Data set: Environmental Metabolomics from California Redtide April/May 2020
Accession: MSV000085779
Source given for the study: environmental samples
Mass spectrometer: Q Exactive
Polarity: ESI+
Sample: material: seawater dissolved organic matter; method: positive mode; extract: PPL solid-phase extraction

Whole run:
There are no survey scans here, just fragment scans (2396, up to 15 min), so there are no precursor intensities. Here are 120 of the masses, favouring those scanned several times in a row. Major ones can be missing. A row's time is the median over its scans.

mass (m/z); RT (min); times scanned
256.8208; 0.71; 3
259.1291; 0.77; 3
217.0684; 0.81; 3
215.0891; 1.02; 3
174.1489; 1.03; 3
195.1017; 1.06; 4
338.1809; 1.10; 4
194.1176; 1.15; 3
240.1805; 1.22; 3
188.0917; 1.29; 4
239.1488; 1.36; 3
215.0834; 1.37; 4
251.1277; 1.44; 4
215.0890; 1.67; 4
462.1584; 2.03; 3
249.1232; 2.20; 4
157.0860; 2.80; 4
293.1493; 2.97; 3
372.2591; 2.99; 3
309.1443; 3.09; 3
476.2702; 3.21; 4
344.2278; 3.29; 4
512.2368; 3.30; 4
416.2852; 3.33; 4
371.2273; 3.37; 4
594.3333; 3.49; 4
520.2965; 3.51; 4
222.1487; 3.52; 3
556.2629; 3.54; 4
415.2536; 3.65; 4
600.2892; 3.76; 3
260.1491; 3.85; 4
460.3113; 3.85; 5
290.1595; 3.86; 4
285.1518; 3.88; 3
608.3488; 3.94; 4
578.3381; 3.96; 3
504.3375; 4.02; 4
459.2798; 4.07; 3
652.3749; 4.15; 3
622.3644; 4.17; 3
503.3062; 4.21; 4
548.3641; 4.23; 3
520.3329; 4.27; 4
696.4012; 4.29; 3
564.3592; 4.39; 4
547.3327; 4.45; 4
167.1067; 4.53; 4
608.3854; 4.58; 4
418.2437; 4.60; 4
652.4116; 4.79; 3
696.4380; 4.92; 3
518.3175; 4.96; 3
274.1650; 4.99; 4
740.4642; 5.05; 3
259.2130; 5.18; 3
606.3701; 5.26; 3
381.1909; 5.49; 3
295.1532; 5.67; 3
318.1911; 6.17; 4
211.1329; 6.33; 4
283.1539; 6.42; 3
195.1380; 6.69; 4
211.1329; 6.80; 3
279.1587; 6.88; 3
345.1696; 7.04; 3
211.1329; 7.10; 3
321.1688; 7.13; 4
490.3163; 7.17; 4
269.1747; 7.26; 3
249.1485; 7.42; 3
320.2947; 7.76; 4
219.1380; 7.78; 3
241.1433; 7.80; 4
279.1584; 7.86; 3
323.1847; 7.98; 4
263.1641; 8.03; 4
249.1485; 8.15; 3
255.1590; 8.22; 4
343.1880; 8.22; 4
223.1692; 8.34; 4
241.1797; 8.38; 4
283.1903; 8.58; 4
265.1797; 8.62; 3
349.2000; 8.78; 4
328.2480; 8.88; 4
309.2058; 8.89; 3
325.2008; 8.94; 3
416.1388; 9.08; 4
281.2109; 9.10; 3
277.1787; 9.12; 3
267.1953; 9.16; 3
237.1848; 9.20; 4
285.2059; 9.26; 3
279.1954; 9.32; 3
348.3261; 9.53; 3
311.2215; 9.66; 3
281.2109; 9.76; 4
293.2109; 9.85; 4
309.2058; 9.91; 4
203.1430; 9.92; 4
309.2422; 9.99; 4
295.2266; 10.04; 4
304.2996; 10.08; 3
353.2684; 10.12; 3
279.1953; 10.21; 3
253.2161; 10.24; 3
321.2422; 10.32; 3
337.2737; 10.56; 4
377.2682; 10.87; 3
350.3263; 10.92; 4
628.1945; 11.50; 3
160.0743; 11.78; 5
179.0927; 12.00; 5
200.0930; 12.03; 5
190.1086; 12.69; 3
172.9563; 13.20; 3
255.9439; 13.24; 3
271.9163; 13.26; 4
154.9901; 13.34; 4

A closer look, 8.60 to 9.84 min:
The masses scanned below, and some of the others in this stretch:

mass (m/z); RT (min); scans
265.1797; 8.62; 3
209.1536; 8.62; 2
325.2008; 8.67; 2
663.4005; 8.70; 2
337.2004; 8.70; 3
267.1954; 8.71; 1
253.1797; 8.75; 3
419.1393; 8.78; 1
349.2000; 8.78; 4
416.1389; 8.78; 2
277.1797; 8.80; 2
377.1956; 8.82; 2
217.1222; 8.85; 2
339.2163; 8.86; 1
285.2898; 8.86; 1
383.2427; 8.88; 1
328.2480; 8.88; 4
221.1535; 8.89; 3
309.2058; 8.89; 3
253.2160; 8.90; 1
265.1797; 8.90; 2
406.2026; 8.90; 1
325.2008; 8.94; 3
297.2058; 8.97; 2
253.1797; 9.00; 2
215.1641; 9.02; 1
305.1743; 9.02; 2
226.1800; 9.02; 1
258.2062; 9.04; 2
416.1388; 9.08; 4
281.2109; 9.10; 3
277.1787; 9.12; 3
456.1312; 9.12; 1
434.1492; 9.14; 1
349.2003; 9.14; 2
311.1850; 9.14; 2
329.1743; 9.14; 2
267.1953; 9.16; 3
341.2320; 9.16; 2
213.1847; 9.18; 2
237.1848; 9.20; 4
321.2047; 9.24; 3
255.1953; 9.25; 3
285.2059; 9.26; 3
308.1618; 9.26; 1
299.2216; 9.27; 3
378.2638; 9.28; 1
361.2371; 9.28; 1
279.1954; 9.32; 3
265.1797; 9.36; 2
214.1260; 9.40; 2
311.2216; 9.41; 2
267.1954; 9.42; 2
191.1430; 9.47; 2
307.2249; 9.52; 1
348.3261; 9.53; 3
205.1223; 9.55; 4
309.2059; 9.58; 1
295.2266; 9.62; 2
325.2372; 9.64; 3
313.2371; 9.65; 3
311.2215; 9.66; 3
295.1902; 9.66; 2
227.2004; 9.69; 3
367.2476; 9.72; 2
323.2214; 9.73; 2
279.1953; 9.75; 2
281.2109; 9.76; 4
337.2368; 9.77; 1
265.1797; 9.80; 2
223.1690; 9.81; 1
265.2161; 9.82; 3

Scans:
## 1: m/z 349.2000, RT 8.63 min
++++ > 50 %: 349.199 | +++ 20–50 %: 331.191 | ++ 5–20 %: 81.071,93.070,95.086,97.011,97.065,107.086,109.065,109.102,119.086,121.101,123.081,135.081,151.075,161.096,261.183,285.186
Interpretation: Neutral losses: H2O to 331.191, CH2O2 + H2O to 285.186. By mass alone: 119.086 C9H11+, 109.102 C8H13+, 109.065 C7H9O+, 107.086 C8H11+, 97.065 C6H9O+, 95.086 C7H11+, 93.070 C7H9+, 81.071 C6H9+.

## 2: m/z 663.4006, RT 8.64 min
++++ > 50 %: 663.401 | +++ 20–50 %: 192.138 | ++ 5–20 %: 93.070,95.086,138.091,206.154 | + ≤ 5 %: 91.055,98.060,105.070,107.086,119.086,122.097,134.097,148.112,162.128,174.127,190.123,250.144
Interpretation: By mass alone: 138.091 C8H12NO+, 134.097 C9H12N+, 122.097 C8H12N+, 119.086 C9H11+, 107.086 C8H11+, 105.070 C8H9+, 98.060 C5H8NO+, 95.086 C7H11+, 93.070 C7H9+, 91.055 C7H7+.

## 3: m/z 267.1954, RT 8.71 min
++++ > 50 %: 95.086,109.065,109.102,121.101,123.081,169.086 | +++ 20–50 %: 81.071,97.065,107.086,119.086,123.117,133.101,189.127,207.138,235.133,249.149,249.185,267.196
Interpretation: Ion formula C16H27O3+; adduct and structure open. (p = 1.00).
Peak assignments:
- 81.071 = C6H9+
- 95.086 = C7H11+
- 97.065 = C6H9O+
- 107.086 = C8H11+
- 109.065 = C7H9O+
- 109.102 = C8H13+
- 119.086 = C9H11+
- 123.117 = C9H15+
- 169.086 = C9H13O3+ loss of C7H14
- 189.127 = C13H17O+
- 207.138 = C13H19O2+ loss of C3H8O
- 249.185 = C16H25O2+ loss of H2O
- 267.196 = C16H27O3+ (precursor)

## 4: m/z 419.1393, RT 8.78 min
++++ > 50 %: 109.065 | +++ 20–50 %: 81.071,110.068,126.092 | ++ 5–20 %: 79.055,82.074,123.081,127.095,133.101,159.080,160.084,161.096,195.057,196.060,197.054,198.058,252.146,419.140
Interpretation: By mass alone: 126.092 C7H12NO+, 109.065 C7H9O+, 81.071 C6H9+, 79.055 C6H7+.

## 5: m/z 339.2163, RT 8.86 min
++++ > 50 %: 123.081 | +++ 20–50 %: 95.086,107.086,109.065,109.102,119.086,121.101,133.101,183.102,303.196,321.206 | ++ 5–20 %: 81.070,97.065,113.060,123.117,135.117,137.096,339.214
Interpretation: Ion formula C19H31O5+; adduct and structure open. (p = 0.99).
Peak assignments:
- 81.070 = C6H9+
- 95.086 = C7H11+
- 97.065 = C6H9O+
- 107.086 = C8H11+
- 109.065 = C7H9O+
- 109.102 = C8H13+
- 113.060 = C6H9O2+
- 119.086 = C9H11+
- 123.117 = C9H15+
- 135.117 = C10H15+
- 183.102 = C10H15O3+
- 303.196 = C19H27O3+ loss of 2 H2O
- 339.214 = C19H31O5+ (precursor)

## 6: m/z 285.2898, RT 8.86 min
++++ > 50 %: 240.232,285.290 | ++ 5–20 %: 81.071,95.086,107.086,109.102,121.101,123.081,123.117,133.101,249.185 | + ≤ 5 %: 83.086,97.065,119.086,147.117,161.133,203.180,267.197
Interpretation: [M+H]+ of C17H36N2O; probably N-[3-(Dimethylamino)propyl]dodecanamide, CCCCCCCCCCCC(=O)NCCCN(C)C or a near isomer. (p = 0.72).
Peak assignments:
- 81.071 = C6H9+
- 95.086 = C7H11+
- 97.065 = C6H9O+
- 107.086 = C8H11+
- 109.102 = C8H13+
- 119.086 = C9H11+
- 123.117 = C9H15+
- 147.117 = C11H15+
- 240.232 = C15H30NO+ loss of C2H7N
- 285.290 = C17H37N2O+ (precursor)

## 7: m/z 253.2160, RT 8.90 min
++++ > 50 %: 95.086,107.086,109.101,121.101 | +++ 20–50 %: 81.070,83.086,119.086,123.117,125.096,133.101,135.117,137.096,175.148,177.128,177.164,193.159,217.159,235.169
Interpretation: Ion formula C16H29O2+; adduct and structure open. (p = 0.98).
Peak assignments:
- 81.070 = C6H9+
- 83.086 = C6H11+
- 95.086 = C7H11+
- 107.086 = C8H11+
- 109.101 = C8H13+
- 119.086 = C9H11+
- 123.117 = C9H15+
- 125.096 = C8H13O+
- 135.117 = C10H15+
- 175.148 = C13H19+
- 177.164 = C13H21+ loss of C3H8O2
- 193.159 = C13H21O+ loss of C3H8O

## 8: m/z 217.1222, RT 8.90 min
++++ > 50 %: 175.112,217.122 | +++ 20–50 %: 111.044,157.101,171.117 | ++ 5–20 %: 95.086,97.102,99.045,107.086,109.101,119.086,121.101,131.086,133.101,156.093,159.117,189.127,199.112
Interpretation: Ion formula C14H17O2+; adduct and structure open. (p = 1.00).
Peak assignments:
- 95.086 = C7H11+
- 97.102 = C7H13+
- 99.045 = C5H7O2+
- 107.086 = C8H11+
- 109.101 = C8H13+
- 111.044 = C6H7O2+
- 119.086 = C9H11+ loss of C5H6O2
- 131.086 = C10H11+ loss of C4H6O2
- 157.101 = C12H13+ loss of C2H4O2
- 159.117 = C12H15+ loss of C2H2O2
- 171.117 = C13H15+ loss of CH2O2
- 175.112 = C12H15O+ loss of C2H2O
- 189.127 = C13H17O+ loss of CO
- 199.112 = C14H15O+ loss of H2O
- 217.122 = C14H17O2+ (precursor)

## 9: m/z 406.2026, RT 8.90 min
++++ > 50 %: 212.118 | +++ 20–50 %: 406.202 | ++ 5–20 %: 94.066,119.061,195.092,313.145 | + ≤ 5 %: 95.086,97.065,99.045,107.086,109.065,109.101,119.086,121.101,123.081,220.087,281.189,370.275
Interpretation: Ion formula C26H24N5+; adduct and structure open. (p = 0.98). Likely class: Benzene and substituted derivatives.
Peak assignments:
- 94.066 = C6H8N+
- 119.061 = C7H7N2+
- 195.092 = C13H11N2+
- 212.118 = C13H14N3+
- 406.202 = C26H24N5+ (precursor)

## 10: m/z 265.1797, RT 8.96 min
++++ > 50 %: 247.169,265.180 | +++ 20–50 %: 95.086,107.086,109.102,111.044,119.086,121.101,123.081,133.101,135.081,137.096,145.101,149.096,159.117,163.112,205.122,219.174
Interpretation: Ion formula C16H25O3+; adduct and structure open. (p = 1.00).
Peak assignments:
- 95.086 = C7H11+
- 107.086 = C8H11+
- 109.102 = C8H13+
- 111.044 = C6H7O2+
- 119.086 = C9H11+
- 149.096 = C10H13O+
- 159.117 = C12H15+
- 163.112 = C11H15O+
- 205.122 = C13H17O2+ loss of C3H8O
- 247.169 = C16H23O2+ loss of H2O
- 265.180 = C16H25O3+ (precursor)

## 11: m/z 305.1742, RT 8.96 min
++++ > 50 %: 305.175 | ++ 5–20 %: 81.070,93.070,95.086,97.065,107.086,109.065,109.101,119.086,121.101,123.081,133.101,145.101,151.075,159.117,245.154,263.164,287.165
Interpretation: Ion formula C18H25O4+; adduct and structure open. (p = 1.00).
Peak assignments:
- 81.070 = C6H9+
- 93.070 = C7H9+
- 95.086 = C7H11+
- 97.065 = C6H9O+
- 107.086 = C8H11+
- 109.065 = C7H9O+
- 109.101 = C8H13+
- 119.086 = C9H11+
- 151.075 = C9H11O2+
- 159.117 = C12H15+
- 287.165 = C18H23O3+ loss of H2O
- 305.175 = C18H25O4+ (precursor)

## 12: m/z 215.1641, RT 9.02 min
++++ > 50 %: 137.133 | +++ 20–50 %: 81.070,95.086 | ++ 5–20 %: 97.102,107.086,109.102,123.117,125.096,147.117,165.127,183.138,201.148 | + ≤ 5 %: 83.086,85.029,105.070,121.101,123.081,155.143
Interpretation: Ion C12H23O3+, likely [M+H]+ of C12H22O3; structure open. (p = 0.96).
Peak assignments:
- 81.070 = C6H9+
- 95.086 = C7H11+
- 97.102 = C7H13+
- 107.086 = C8H11+
- 109.102 = C8H13+
- 123.117 = C9H15+ loss of C3H8O3
- 125.096 = C8H13O+ loss of C4H10O2
- 137.133 = C10H17+ loss of C2H6O3
- 147.117 = C11H15+
- 165.127 = C11H17O+
- 183.138 = C11H19O2+ loss of CH4O
- 201.148 = C11H21O3+ loss of CH2

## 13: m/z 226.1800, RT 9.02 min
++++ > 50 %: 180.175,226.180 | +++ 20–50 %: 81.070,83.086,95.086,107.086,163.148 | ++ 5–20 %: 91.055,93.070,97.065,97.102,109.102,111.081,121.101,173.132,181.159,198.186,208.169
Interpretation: Ion formula C13H24NO2+; adduct and structure open. (p = 1.00).
Peak assignments:
- 81.070 = C6H9+
- 83.086 = C6H11+
- 91.055 = C7H7+
- 93.070 = C7H9+
- 95.086 = C7H11+
- 97.065 = C6H9O+
- 97.102 = C7H13+
- 107.086 = C8H11+
- 109.102 = C8H13+
- 111.081 = C7H11O+
- 163.148 = C12H19+ loss of CH5NO2
- 173.132 = C13H17+ loss of 2 H2O + NH3
- 180.175 = C12H22N+ loss of CH2O2
- 181.159 = C12H21O+ loss of CH3NO
- 198.186 = C12H24NO+ loss of CO
- 226.180 = C13H24NO2+ (precursor)
Chance of each structure:
- 13-amino-13-oxotridecanoic acid, NC(=O)CCCCCCCCCCCC(=O)O as [M+H-H2O]+ (in silico) (9%)
- azacyclotetradecane-2,14-dione, O=C1CCCCCCCCCCCC(=O)N1 as [M+H]+ (3%)
- 12-(methylamino)-12-oxododecanoic acid, CNC(=O)CCCCCCCCCCC(=O)O as [M+H-H2O]+ (3%)
- other (85%)

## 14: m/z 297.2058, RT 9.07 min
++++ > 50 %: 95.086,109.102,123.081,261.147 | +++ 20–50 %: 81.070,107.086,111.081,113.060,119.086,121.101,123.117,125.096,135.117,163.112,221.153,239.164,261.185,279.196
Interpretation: Tentative composition C17H29O4+. (p = 0.79).
Peak assignments:
- 81.070 = C6H9+
- 95.086 = C7H11+
- 107.086 = C8H11+
- 109.102 = C8H13+
- 111.081 = C7H11O+
- 113.060 = C6H9O2+
- 119.086 = C9H11+
- 123.117 = C9H15+
- 125.096 = C8H13O+
- 135.117 = C10H15+
- 163.112 = C11H15O+
- 221.153 = C14H21O2+ loss of C3H8O2
- 261.185 = C17H25O2+ loss of 2 H2O
- 279.196 = C17H27O3+ loss of H2O

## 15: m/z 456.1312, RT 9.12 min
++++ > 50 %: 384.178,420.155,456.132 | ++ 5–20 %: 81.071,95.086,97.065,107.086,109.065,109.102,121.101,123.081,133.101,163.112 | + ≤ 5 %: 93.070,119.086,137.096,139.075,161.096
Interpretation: Ion C20H29Cl2NNaO5+, likely [M+Na]+ of C20H29Cl2NO5; structure open.

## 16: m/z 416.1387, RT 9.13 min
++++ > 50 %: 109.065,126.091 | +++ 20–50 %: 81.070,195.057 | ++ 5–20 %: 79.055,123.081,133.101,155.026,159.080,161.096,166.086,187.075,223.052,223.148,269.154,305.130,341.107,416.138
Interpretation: Tentative composition C20H28Cl2NO4+. (p = 0.62).
Peak assignments:
- 79.055 = C6H7+
- 81.070 = C6H9+
- 109.065 = C7H9O+
- 126.091 = C7H12NO+
- 155.026 = C8H8ClO+
- 159.080 = C11H11O+
- 161.096 = C11H13O+
- 166.086 = C9H12NO2+
- 187.075 = C12H11O2+
- 195.057 = C11H12ClO+
- 223.052 = C12H12ClO2+
- 223.148 = C17H19+
- 269.154 = C18H21O2+
- 416.138 = C20H28Cl2NO4+ (precursor)

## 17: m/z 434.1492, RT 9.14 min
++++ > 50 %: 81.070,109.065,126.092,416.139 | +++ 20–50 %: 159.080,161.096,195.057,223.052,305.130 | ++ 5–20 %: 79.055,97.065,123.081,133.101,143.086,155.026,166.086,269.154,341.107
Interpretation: Comes out with scan 15, and the two masses fit one molecule, C20H29Cl2NO5, as [M+Na]+ there and [M+H]+ here. The ion is then C20H30Cl2NO5+.
Peak assignments:
- 79.055 = C6H7+
- 81.070 = C6H9+
- 97.065 = C6H9O+
- 109.065 = C7H9O+
- 126.092 = C7H12NO+
- 143.086 = C11H11+
- 155.026 = C8H8ClO+
- 159.080 = C11H11O+
- 161.096 = C11H13O+
- 166.086 = C9H12NO2+
- 195.057 = C11H12ClO+
- 223.052 = C12H12ClO2+

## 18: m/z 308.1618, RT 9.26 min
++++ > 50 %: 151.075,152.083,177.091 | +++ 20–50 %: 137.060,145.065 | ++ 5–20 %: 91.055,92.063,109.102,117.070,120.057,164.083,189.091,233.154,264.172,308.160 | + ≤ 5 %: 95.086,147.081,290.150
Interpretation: By mass alone: 117.070 C9H9+, 109.102 C8H13+, 91.055 C7H7+.

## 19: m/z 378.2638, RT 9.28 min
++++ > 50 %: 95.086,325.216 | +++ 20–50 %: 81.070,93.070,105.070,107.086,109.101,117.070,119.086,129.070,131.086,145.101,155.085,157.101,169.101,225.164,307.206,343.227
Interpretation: Ion formula C22H36NO4+; adduct and structure open. (p = 1.00).
Peak assignments:
- 81.070 = C6H9+
- 93.070 = C7H9+
- 95.086 = C7H11+
- 105.070 = C8H9+
- 107.086 = C8H11+
- 109.101 = C8H13+
- 117.070 = C9H9+
- 119.086 = C9H11+
- 129.070 = C10H9+
- 131.086 = C10H11+
- 155.085 = C12H11+
- 157.101 = C12H13+
- 169.101 = C13H13+

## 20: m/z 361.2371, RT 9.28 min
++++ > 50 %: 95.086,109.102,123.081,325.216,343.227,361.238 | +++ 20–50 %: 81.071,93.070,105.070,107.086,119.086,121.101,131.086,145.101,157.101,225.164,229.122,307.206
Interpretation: Ion formula C22H33O4+; adduct and structure open. (p = 1.00).
Peak assignments:
- 81.071 = C6H9+
- 93.070 = C7H9+
- 95.086 = C7H11+
- 105.070 = C8H9+
- 107.086 = C8H11+
- 109.102 = C8H13+
- 119.086 = C9H11+
- 131.086 = C10H11+
- 157.101 = C12H13+
- 225.164 = C17H21+
- 229.122 = C15H17O2+
- 343.227 = C22H31O3+ loss of H2O
- 361.238 = C22H33O4+ (precursor)

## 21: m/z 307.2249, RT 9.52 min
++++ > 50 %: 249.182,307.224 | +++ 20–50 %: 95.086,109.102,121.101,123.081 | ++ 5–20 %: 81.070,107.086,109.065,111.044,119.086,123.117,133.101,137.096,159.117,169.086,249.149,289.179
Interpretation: Tentative composition C17H32NaO3+. This scan alone may not settle the call. (p = 0.75).
Peak assignments:
- 81.070 = C6H9+
- 95.086 = C7H11+
- 107.086 = C8H11+
- 109.065 = C7H9O+
- 109.102 = C8H13+
- 111.044 = C6H7O2+
- 119.086 = C9H11+
- 123.117 = C9H15+
- 159.117 = C12H15+
- 249.182 = C14H26NaO2+ loss of C3H6O
- 307.224 = C17H32NaO3+ (precursor)

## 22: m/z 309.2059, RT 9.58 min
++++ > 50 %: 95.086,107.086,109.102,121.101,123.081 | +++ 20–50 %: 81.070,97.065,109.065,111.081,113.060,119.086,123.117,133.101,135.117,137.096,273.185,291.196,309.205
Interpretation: Ion formula C18H29O4+; adduct and structure open. (p = 0.98).
Peak assignments:
- 81.070 = C6H9+
- 95.086 = C7H11+
- 97.065 = C6H9O+
- 107.086 = C8H11+
- 109.065 = C7H9O+
- 109.102 = C8H13+
- 111.081 = C7H11O+
- 113.060 = C6H9O2+
- 119.086 = C9H11+
- 123.117 = C9H15+
- 135.117 = C10H15+
- 273.185 = C18H25O2+ loss of 2 H2O
- 291.196 = C18H27O3+ loss of H2O
- 309.205 = C18H29O4+ (precursor)

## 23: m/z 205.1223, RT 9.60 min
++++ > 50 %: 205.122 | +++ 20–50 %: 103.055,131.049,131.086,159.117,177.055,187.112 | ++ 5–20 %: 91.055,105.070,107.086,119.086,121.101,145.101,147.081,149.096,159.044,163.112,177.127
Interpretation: Ion formula C13H17O2+; adduct and structure open. (p = 1.00).
Peak assignments:
- 91.055 = C7H7+
- 103.055 = C8H7+
- 105.070 = C8H9+
- 107.086 = C8H11+ loss of C5H6O2
- 119.086 = C9H11+ loss of C4H6O2
- 131.049 = C9H7O+ loss of C4H10O
- 131.086 = C10H11+ loss of C3H6O2
- 147.081 = C10H11O+ loss of C3H6O
- 149.096 = C10H13O+ loss of C3H4O
- 159.117 = C12H15+ loss of CH2O2
- 163.112 = C11H15O+ loss of C2H2O
- 177.127 = C12H17O+ loss of CO
- 187.112 = C13H15O+ loss of H2O
- 205.122 = C13H17O2+ (precursor)

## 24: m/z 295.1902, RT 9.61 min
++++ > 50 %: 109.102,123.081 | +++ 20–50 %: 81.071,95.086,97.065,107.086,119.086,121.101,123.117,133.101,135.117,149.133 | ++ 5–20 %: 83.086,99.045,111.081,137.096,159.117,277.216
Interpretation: Ion formula C17H27O4+; adduct and structure open. (p = 0.99).
Peak assignments:
- 81.071 = C6H9+
- 83.086 = C6H11+
- 95.086 = C7H11+
- 97.065 = C6H9O+
- 99.045 = C5H7O2+
- 107.086 = C8H11+
- 109.102 = C8H13+
- 111.081 = C7H11O+
- 119.086 = C9H11+
- 123.117 = C9H15+
- 135.117 = C10H15+
- 149.133 = C11H17+
- 159.117 = C12H15+

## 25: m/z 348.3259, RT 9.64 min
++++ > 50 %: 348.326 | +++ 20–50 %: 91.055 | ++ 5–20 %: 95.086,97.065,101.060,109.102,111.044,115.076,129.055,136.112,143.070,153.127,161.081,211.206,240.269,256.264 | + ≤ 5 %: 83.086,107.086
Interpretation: Tentative composition C23H42NO+. (p = 0.80).
Peak assignments:
- 83.086 = C6H11+
- 91.055 = C7H7+
- 95.086 = C7H11+
- 97.065 = C6H9O+
- 107.086 = C8H11+
- 109.102 = C8H13+
- 136.112 = C9H14N+
- 153.127 = C10H17O+
- 211.206 = C14H27O+
- 240.269 = C16H34N+
- 256.264 = C16H34NO+ loss of C7H8
- 348.326 = C23H42NO+ (precursor)

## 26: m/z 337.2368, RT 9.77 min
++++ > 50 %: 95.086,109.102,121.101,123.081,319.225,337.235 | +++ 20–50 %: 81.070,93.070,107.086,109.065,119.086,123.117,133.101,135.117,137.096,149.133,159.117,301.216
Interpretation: Neutral losses: 2 H2O to 301.216. By mass alone: 135.117 C10H15+, 123.117 C9H15+, 119.086 C9H11+, 109.102 C8H13+, 109.065 C7H9O+, 107.086 C8H11+, 95.086 C7H11+, 93.070 C7H9+, 81.070 C6H9+.

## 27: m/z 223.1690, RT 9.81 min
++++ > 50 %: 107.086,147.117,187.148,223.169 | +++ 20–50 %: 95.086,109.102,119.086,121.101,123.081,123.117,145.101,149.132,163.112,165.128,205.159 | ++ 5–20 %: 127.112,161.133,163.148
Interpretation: Ion C14H23O2+, likely [M+H]+ of C14H22O2; structure open. (p = 0.80).
Peak assignments:
- 95.086 = C7H11+
- 107.086 = C8H11+
- 109.102 = C8H13+
- 119.086 = C9H11+
- 123.117 = C9H15+
- 127.112 = C8H15O+ loss of C6H8O
- 147.117 = C11H15+ loss of C3H8O2
- 149.132 = C11H17+ loss of C3H6O2
- 161.133 = C12H17+ loss of C2H6O2
- 163.112 = C11H15O+ loss of C3H8O
- 163.148 = C12H19+ loss of C2H4O2
- 165.128 = C11H17O+ loss of C3H6O
- 187.148 = C14H19+ loss of 2 H2O
- 205.159 = C14H21O+ loss of H2O
- 223.169 = C14H23O2+ (precursor)

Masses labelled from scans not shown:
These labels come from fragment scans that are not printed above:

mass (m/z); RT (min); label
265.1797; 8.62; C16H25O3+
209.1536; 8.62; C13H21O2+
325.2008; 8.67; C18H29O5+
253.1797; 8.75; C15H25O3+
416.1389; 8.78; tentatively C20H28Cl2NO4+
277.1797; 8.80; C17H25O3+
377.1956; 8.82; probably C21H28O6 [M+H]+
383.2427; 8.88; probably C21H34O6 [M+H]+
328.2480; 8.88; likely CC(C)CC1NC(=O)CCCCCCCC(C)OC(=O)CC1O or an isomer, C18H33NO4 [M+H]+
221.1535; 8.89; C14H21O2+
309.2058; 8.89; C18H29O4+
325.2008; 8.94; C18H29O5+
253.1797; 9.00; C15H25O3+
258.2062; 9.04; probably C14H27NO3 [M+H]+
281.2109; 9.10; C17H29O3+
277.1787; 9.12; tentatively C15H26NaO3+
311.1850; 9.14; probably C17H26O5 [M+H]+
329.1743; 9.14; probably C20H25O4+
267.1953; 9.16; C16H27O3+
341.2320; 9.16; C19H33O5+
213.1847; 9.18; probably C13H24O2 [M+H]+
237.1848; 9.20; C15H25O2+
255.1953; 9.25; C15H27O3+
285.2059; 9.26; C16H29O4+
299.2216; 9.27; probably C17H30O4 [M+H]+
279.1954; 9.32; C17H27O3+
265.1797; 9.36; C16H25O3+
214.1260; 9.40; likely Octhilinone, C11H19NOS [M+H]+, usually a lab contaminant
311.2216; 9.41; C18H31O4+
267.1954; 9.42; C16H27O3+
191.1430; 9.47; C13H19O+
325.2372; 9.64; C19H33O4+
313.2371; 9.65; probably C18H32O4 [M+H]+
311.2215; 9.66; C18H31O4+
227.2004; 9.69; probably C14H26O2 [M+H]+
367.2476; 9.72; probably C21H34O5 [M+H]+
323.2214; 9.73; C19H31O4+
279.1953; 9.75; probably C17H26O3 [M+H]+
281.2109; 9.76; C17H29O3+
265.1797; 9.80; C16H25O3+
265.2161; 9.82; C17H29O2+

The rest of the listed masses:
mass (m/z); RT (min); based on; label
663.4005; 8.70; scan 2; unknown
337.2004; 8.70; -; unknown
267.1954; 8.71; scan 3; C16H27O3+
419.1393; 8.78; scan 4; unknown
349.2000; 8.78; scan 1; unknown
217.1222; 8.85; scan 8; C14H17O2+
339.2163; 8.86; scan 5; C19H31O5+
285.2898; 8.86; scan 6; likely N-[3-(Dimethylamino)propyl]dodecanamide or an isomer, C17H36N2O [M+H]+, usually a lab contaminant
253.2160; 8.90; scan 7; C16H29O2+
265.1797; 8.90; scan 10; C16H25O3+
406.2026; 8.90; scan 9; C26H24N5+
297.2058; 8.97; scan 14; tentatively C17H29O4+
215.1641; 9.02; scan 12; probably C12H22O3 [M+H]+
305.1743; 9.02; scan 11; C18H25O4+
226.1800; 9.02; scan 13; C13H24NO2+
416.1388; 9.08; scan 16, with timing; probably [M+H-H2O]+ of the molecule that gives 434.1492 (C20H29Cl2NO5)
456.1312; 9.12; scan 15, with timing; probably [M+Na]+ of the molecule that gives 434.1492 (C20H29Cl2NO5)
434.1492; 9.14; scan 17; probably C20H29Cl2NO5 [M+H]+
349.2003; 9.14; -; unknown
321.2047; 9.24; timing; probably [M+Na]+ of the molecule that gives 299.2216 (C17H30O4)
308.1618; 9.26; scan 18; unknown
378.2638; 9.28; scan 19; C22H36NO4+
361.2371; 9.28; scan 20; C22H33O4+
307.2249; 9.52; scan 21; tentatively C17H32NaO3+
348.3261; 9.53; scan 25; tentatively C23H42NO+
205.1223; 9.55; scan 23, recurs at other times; C13H17O2+ (perhaps background, or a peak's tail)
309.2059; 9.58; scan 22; C18H29O4+
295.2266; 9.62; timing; probably [M+H-H2O]+ of the molecule that gives 313.2371 (C18H32O4)
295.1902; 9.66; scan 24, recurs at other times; C17H27O4+ (perhaps background, or a peak's tail)
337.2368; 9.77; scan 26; unknown
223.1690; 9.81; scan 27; probably C14H22O2 [M+H]+

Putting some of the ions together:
- At 9.14 min, 3 masses probably come from one molecule, C20H29Cl2NO5: 434.1492 [M+H]+, 456.1312 [M+Na]+ and 416.1388 [M+H-H2O]+.
- At 9.27 min, 2 masses probably come from one molecule, C17H30O4: 299.2216 [M+H]+ and 321.2047 [M+Na]+.
- At 9.65 min, 2 masses probably come from one molecule, C18H32O4: 313.2371 [M+H]+ and 295.2266 [M+H-H2O]+.